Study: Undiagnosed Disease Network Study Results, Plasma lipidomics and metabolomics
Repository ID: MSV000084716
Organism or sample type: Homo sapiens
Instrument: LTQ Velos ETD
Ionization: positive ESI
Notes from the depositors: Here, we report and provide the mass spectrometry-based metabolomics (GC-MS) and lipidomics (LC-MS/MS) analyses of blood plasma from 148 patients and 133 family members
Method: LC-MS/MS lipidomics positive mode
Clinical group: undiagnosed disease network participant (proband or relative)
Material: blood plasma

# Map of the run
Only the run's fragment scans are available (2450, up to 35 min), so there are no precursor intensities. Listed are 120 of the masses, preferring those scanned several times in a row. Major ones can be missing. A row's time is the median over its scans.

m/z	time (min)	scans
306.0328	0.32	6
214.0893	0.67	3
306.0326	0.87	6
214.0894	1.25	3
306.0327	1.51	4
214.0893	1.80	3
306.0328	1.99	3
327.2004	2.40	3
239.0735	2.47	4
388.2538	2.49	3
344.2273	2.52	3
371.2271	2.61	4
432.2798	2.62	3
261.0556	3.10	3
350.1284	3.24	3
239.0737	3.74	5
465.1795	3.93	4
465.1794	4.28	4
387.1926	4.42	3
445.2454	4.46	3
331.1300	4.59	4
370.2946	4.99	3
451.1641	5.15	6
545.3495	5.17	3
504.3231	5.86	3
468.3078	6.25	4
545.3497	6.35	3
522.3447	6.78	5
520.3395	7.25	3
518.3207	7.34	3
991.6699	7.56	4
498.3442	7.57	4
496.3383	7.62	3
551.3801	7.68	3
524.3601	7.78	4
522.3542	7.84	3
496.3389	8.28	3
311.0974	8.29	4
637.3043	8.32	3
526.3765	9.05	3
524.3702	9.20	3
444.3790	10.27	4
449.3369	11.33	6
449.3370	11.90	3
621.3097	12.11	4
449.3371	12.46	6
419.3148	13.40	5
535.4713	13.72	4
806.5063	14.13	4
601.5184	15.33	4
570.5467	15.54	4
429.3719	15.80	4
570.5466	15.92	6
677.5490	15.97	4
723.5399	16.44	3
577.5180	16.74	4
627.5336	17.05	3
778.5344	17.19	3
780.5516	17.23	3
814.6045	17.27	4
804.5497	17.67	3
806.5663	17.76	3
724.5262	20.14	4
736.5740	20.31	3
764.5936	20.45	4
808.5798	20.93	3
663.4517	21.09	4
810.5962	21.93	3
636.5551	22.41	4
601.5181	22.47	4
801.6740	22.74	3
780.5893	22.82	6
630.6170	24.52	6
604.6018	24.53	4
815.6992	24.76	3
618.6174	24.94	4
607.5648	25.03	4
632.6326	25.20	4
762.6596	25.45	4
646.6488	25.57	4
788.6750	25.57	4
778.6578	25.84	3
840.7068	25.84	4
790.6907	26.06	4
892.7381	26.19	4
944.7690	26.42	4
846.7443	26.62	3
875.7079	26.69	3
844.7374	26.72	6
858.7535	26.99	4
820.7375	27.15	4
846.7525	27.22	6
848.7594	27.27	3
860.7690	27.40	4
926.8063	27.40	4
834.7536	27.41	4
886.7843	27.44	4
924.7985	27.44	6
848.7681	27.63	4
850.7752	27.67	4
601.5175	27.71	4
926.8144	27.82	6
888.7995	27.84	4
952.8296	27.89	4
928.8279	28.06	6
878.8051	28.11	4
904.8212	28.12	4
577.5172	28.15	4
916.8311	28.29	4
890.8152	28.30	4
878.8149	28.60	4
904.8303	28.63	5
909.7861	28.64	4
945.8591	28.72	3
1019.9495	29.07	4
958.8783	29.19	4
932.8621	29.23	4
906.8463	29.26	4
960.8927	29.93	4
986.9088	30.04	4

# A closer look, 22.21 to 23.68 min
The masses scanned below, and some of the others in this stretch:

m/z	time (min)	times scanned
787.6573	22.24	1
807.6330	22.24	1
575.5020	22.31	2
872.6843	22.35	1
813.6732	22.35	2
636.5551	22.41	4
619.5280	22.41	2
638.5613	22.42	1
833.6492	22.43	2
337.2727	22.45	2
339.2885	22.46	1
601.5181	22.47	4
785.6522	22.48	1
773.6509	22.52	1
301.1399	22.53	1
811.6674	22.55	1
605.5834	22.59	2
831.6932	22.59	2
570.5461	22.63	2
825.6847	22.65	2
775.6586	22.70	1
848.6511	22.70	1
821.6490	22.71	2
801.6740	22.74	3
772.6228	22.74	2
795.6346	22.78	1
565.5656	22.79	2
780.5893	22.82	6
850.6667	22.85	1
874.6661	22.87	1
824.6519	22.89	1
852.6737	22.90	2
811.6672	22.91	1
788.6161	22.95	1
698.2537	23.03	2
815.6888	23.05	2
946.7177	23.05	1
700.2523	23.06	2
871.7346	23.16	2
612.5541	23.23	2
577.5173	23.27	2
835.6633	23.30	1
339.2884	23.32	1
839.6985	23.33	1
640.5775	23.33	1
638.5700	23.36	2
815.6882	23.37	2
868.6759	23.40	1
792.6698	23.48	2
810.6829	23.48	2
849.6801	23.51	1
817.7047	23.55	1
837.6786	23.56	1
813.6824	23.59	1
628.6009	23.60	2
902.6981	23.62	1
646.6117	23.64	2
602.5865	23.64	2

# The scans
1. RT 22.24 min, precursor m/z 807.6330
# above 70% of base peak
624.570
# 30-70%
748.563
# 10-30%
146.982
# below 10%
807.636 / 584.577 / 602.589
A weak lead: SM 40:2;O2, C45H89N2O6P, [M+Na]+.
Assigned peaks: 807.636 C45H89N2NaO6P+ (precursor); 748.563 C42H80NNaO6P+ (loss of C3H9N); 146.982 C2H5NaO4P+

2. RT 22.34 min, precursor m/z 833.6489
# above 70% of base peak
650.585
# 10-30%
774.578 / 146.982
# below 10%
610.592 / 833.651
Likely the lipid SM 42:3;O2 (C47H91N2O6P, [M+Na]+).
Assigned peaks: 833.651 C47H91N2NaO6P+ (precursor); 774.578 C44H82NNaO6P+ (loss of C3H9N); 146.982 C2H5NaO4P+

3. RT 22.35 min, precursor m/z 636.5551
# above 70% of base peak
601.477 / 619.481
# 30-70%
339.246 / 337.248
Tentative composition C39H74NO5+. Another ion of the same compound would help confirm this. Some main peaks are unassigned, so the spectrum may be mixed.

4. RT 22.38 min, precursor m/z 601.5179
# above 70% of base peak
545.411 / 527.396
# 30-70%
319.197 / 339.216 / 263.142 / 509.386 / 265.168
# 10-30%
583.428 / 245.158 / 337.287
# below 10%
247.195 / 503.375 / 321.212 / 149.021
Tentative composition C39H69O4+. This scan alone may not settle the call. Some main peaks are unassigned, so the spectrum may be mixed.

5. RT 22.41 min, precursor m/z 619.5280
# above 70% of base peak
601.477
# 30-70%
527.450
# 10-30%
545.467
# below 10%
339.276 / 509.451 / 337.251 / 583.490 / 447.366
Ion formula C39H71O5+; adduct and structure open. This scan alone may not settle the call. Some main peaks are unassigned, so the spectrum may be mixed.

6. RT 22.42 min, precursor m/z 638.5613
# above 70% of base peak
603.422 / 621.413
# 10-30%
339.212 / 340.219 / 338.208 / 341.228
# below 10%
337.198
Tentative composition C39H74NO5+. The selected precursor is its M+2 isotope peak.

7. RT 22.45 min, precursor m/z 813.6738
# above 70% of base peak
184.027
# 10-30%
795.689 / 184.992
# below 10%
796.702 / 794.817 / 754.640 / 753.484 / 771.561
Tentative composition C47H92N2O6P+. The selected precursor is its M+2 isotope peak.

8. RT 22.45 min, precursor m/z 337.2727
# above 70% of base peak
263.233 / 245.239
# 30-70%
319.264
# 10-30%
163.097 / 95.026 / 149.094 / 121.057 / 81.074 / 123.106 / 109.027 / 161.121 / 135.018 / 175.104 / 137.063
Tentative composition C21H37O3+. Some main peaks are unassigned, so the spectrum may be mixed.

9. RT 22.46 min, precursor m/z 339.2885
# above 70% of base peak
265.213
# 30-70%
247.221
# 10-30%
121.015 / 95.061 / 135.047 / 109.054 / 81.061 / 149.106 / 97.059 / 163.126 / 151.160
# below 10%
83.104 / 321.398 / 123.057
Tentative composition C21H39O3+. This scan alone may not settle the call. Some main peaks are unassigned, so the spectrum may be mixed.

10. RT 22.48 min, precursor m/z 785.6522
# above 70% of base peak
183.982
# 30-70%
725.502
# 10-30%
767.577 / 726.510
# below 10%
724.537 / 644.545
Tentative composition C45H90N2O6P+. This scan alone may not settle the call. Some main peaks are unassigned, so the spectrum may be mixed.

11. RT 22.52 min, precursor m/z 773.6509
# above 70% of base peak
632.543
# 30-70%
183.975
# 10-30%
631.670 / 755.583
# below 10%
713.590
Tentative composition C44H90N2O6P+. This scan alone may not settle the call.

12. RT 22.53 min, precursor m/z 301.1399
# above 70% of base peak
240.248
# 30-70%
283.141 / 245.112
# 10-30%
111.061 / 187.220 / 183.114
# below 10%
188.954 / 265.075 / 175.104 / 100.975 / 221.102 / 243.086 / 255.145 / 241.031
Ion formula C16H22NaO4+; adduct and structure open. Another ion of the same compound would help confirm this.

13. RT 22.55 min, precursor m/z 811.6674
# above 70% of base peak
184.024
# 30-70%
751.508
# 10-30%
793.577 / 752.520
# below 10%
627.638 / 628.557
Tentative composition C47H92N2O6P+. This scan alone may not settle the call.

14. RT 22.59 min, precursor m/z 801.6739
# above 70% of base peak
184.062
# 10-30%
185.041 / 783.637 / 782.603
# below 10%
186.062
Tentative composition C46H92N2O6P+. The selected precursor is its M+2 isotope peak.

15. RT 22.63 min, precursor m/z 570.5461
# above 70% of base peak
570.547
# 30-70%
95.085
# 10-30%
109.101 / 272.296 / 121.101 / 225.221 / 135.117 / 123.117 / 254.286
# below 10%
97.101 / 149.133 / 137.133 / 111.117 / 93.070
Tentative composition C35H72NO4+. This scan alone may not settle the call.
Assigned peaks: 570.547 C35H72NO4+ (precursor); 225.221 C15H29O+; 149.133 C11H17+; 137.133 C10H17+; 135.117 C10H15+; 123.117 C9H15+; 121.101 C9H13+; 111.117 C8H15+; 109.101 C8H13+; 97.101 C7H13+; 95.085 C7H11+; 93.070 C7H9+

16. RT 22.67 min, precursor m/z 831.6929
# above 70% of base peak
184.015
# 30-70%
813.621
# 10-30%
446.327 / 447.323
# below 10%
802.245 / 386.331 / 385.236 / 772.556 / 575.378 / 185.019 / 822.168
Tentative composition C47H96N2O7P+. This scan alone may not settle the call.
Assigned peaks: 446.327 C27H44NO4+; 184.015 C7H7NO3P+

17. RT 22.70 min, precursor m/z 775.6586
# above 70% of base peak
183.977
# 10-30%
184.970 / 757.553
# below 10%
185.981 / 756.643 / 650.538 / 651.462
Tentative composition C44H90N2O6P+. The selected precursor is its M+2 isotope peak.

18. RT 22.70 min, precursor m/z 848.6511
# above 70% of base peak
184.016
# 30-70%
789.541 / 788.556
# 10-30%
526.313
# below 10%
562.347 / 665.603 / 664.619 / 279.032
Tentative composition C50H91NO7P+. This scan alone may not settle the call. Some main peaks are unassigned, so the spectrum may be mixed.

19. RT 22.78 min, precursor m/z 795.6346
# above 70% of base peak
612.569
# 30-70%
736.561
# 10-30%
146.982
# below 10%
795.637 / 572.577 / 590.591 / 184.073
Ion C44H89N2NaO6P+, likely [M+Na]+ of C44H89N2O6P; structure open.
Assigned peaks: 795.637 C44H89N2NaO6P+ (precursor); 736.561 C41H80NNaO6P+ (loss of C3H9N); 146.982 C2H5NaO4P+

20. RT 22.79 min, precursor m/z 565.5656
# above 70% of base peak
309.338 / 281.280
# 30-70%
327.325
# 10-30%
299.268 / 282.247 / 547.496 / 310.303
Ion formula C36H73N2O2+; adduct and structure open. This scan alone may not settle the call.

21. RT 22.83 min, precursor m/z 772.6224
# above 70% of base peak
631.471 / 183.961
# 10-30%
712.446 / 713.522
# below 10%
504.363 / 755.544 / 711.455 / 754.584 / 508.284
Tentative composition C44H87NO7P+. This scan alone may not settle the call. Some main peaks are unassigned, so the spectrum may be mixed.

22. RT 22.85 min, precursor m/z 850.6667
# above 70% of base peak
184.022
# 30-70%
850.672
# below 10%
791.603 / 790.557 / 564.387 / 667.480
Tentative composition C50H93NO7P+. This scan alone may not settle the call. Some main peaks are unassigned, so the spectrum may be mixed.

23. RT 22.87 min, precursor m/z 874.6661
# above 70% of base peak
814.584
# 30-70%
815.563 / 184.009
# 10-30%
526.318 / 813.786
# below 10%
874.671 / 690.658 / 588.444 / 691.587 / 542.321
Tentative composition C52H93NO7P+. This scan alone may not settle the call. Some main peaks are unassigned, so the spectrum may be mixed.

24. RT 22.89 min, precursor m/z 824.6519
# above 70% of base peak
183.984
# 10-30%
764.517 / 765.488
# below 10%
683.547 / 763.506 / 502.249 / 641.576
Tentative composition C48H91NO7P+. This scan alone may not settle the call. Some main peaks are unassigned, so the spectrum may be mixed.

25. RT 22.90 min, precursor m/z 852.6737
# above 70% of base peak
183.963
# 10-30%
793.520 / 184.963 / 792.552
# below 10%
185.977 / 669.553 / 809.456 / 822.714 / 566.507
Tentative composition C50H93NO7P+. The selected precursor is its M+2 isotope peak.

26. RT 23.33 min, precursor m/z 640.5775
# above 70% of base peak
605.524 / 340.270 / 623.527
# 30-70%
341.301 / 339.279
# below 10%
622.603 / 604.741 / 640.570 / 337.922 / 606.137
Tentative composition C39H76NO5+. The selected precursor is its M+2 isotope peak.

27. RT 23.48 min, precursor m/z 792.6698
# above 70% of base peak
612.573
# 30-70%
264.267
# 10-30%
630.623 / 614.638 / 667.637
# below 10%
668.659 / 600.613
Likely the lipid HexCer 42:2;O2 (C48H91NO8, [M+H-H2O]+). This scan alone may not settle the call.
Assigned peaks: 667.637 C46H83O2+; 612.573 C41H74NO2+

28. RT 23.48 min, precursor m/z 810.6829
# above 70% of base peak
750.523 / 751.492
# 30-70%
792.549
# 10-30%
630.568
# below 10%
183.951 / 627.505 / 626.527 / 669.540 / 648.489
Tentative composition C48H92NO8+. This scan alone may not settle the call. Some main peaks are unassigned, so the spectrum may be mixed.

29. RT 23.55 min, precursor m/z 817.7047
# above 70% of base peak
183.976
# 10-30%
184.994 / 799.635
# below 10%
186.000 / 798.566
Tentative composition C47H96N2O6P+. The selected precursor is its M+2 isotope peak.

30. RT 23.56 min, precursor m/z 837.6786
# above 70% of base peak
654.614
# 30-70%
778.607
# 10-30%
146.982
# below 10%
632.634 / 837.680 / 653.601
Likely the lipid SM 42:1;O2 (C47H95N2O6P, [M+Na]+).
Assigned peaks: 837.680 C47H95N2NaO6P+ (precursor); 778.607 C44H86NNaO6P+ (loss of C3H9N); 654.614 C42H81NNaO2+; 632.634 C42H82NO2+; 146.982 C2H5NaO4P+

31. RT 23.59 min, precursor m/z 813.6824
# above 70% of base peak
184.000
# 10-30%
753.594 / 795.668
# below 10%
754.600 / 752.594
Ion C47H94N2O6P+, likely [M+H]+ of C47H93N2O6P; structure open. This scan alone may not settle the call.
Assigned peaks: 184.000 C3H7NO6P+

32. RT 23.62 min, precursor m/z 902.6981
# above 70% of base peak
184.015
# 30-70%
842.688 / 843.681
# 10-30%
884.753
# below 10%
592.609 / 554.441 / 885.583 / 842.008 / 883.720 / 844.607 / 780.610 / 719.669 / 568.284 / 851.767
Likely the lipid PC O-46:7 (C54H96NO7P, [M+H]+). This scan alone may not settle the call.
Assigned peaks: 184.015 C7H7NO3P+

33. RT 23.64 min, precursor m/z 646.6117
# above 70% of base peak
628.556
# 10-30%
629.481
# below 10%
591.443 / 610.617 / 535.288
Tentative composition C42H80NO3+. This scan alone may not settle the call. Some main peaks are unassigned, so the spectrum may be mixed.

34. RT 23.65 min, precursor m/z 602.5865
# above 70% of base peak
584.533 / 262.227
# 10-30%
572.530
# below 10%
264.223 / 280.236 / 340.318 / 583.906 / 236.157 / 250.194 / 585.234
Ion formula C40H76NO2+; adduct and structure open. This scan alone may not settle the call. Some main peaks are unassigned, so the spectrum may be mixed.

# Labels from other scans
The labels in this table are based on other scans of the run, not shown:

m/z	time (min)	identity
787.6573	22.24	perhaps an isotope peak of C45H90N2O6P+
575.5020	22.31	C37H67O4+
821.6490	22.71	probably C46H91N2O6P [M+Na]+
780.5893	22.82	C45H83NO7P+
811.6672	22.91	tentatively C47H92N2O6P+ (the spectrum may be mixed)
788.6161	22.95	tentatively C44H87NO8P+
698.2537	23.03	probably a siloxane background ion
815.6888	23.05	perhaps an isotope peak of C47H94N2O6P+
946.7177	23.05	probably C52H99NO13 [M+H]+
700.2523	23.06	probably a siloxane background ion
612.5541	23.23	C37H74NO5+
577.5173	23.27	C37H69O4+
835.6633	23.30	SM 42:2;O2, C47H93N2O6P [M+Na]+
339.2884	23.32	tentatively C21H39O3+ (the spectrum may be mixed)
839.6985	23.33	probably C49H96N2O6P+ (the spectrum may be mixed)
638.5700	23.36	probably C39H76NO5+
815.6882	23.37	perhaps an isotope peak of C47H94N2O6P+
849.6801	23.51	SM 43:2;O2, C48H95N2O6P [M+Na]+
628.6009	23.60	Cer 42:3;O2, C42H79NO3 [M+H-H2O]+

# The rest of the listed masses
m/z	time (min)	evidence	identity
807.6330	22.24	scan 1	tentatively SM 40:2;O2, C45H89N2O6P [M+Na]+
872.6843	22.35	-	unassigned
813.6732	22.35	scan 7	perhaps an isotope peak of C47H92N2O6P+
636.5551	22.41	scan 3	tentatively C39H74NO5+ (the spectrum may be mixed)
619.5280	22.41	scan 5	probably C39H71O5+ (the spectrum may be mixed)
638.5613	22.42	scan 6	perhaps an isotope peak of C39H74NO5+
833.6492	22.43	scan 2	likely SM 42:3;O2, C47H91N2O6P [M+Na]+
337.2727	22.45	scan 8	tentatively C21H37O3+ (the spectrum may be mixed)
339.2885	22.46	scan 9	tentatively C21H39O3+ (the spectrum may be mixed)
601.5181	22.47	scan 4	tentatively C39H69O4+ (the spectrum may be mixed)
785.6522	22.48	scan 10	tentatively C45H90N2O6P+ (the spectrum may be mixed)
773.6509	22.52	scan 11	tentatively C44H90N2O6P+
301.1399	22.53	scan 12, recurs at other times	probably C16H22NaO4+ (perhaps background, or a peak's tail)
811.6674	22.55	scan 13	tentatively C47H92N2O6P+
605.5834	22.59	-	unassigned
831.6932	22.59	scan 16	tentatively C47H96N2O7P+
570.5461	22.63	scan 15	tentatively C35H72NO4+
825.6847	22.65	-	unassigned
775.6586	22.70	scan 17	perhaps an isotope peak of C44H90N2O6P+
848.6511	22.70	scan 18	tentatively C50H91NO7P+ (the spectrum may be mixed)
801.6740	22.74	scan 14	perhaps an isotope peak of C46H92N2O6P+
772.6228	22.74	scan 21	tentatively C44H87NO7P+ (the spectrum may be mixed)
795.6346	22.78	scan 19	probably C44H89N2O6P [M+Na]+
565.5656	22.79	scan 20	probably C36H73N2O2+
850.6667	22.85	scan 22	tentatively C50H93NO7P+ (the spectrum may be mixed)
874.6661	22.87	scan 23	tentatively C52H93NO7P+ (the spectrum may be mixed)
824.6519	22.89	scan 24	tentatively C48H91NO7P+ (the spectrum may be mixed)
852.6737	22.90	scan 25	perhaps an isotope peak of C50H93NO7P+
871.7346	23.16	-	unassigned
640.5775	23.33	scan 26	perhaps an isotope peak of C39H76NO5+
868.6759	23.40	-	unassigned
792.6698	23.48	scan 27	likely HexCer 42:2;O2, C48H91NO8 [M+H-H2O]+
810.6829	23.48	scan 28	tentatively C48H92NO8+ (the spectrum may be mixed)
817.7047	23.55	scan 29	perhaps an isotope peak of C47H96N2O6P+
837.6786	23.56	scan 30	likely SM 42:1;O2, C47H95N2O6P [M+Na]+
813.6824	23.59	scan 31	probably C47H93N2O6P [M+H]+
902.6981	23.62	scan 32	likely PC O-46:7, C54H96NO7P [M+H]+
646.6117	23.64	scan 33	tentatively C42H80NO3+ (the spectrum may be mixed)
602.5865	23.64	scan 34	probably C40H76NO2+ (the spectrum may be mixed)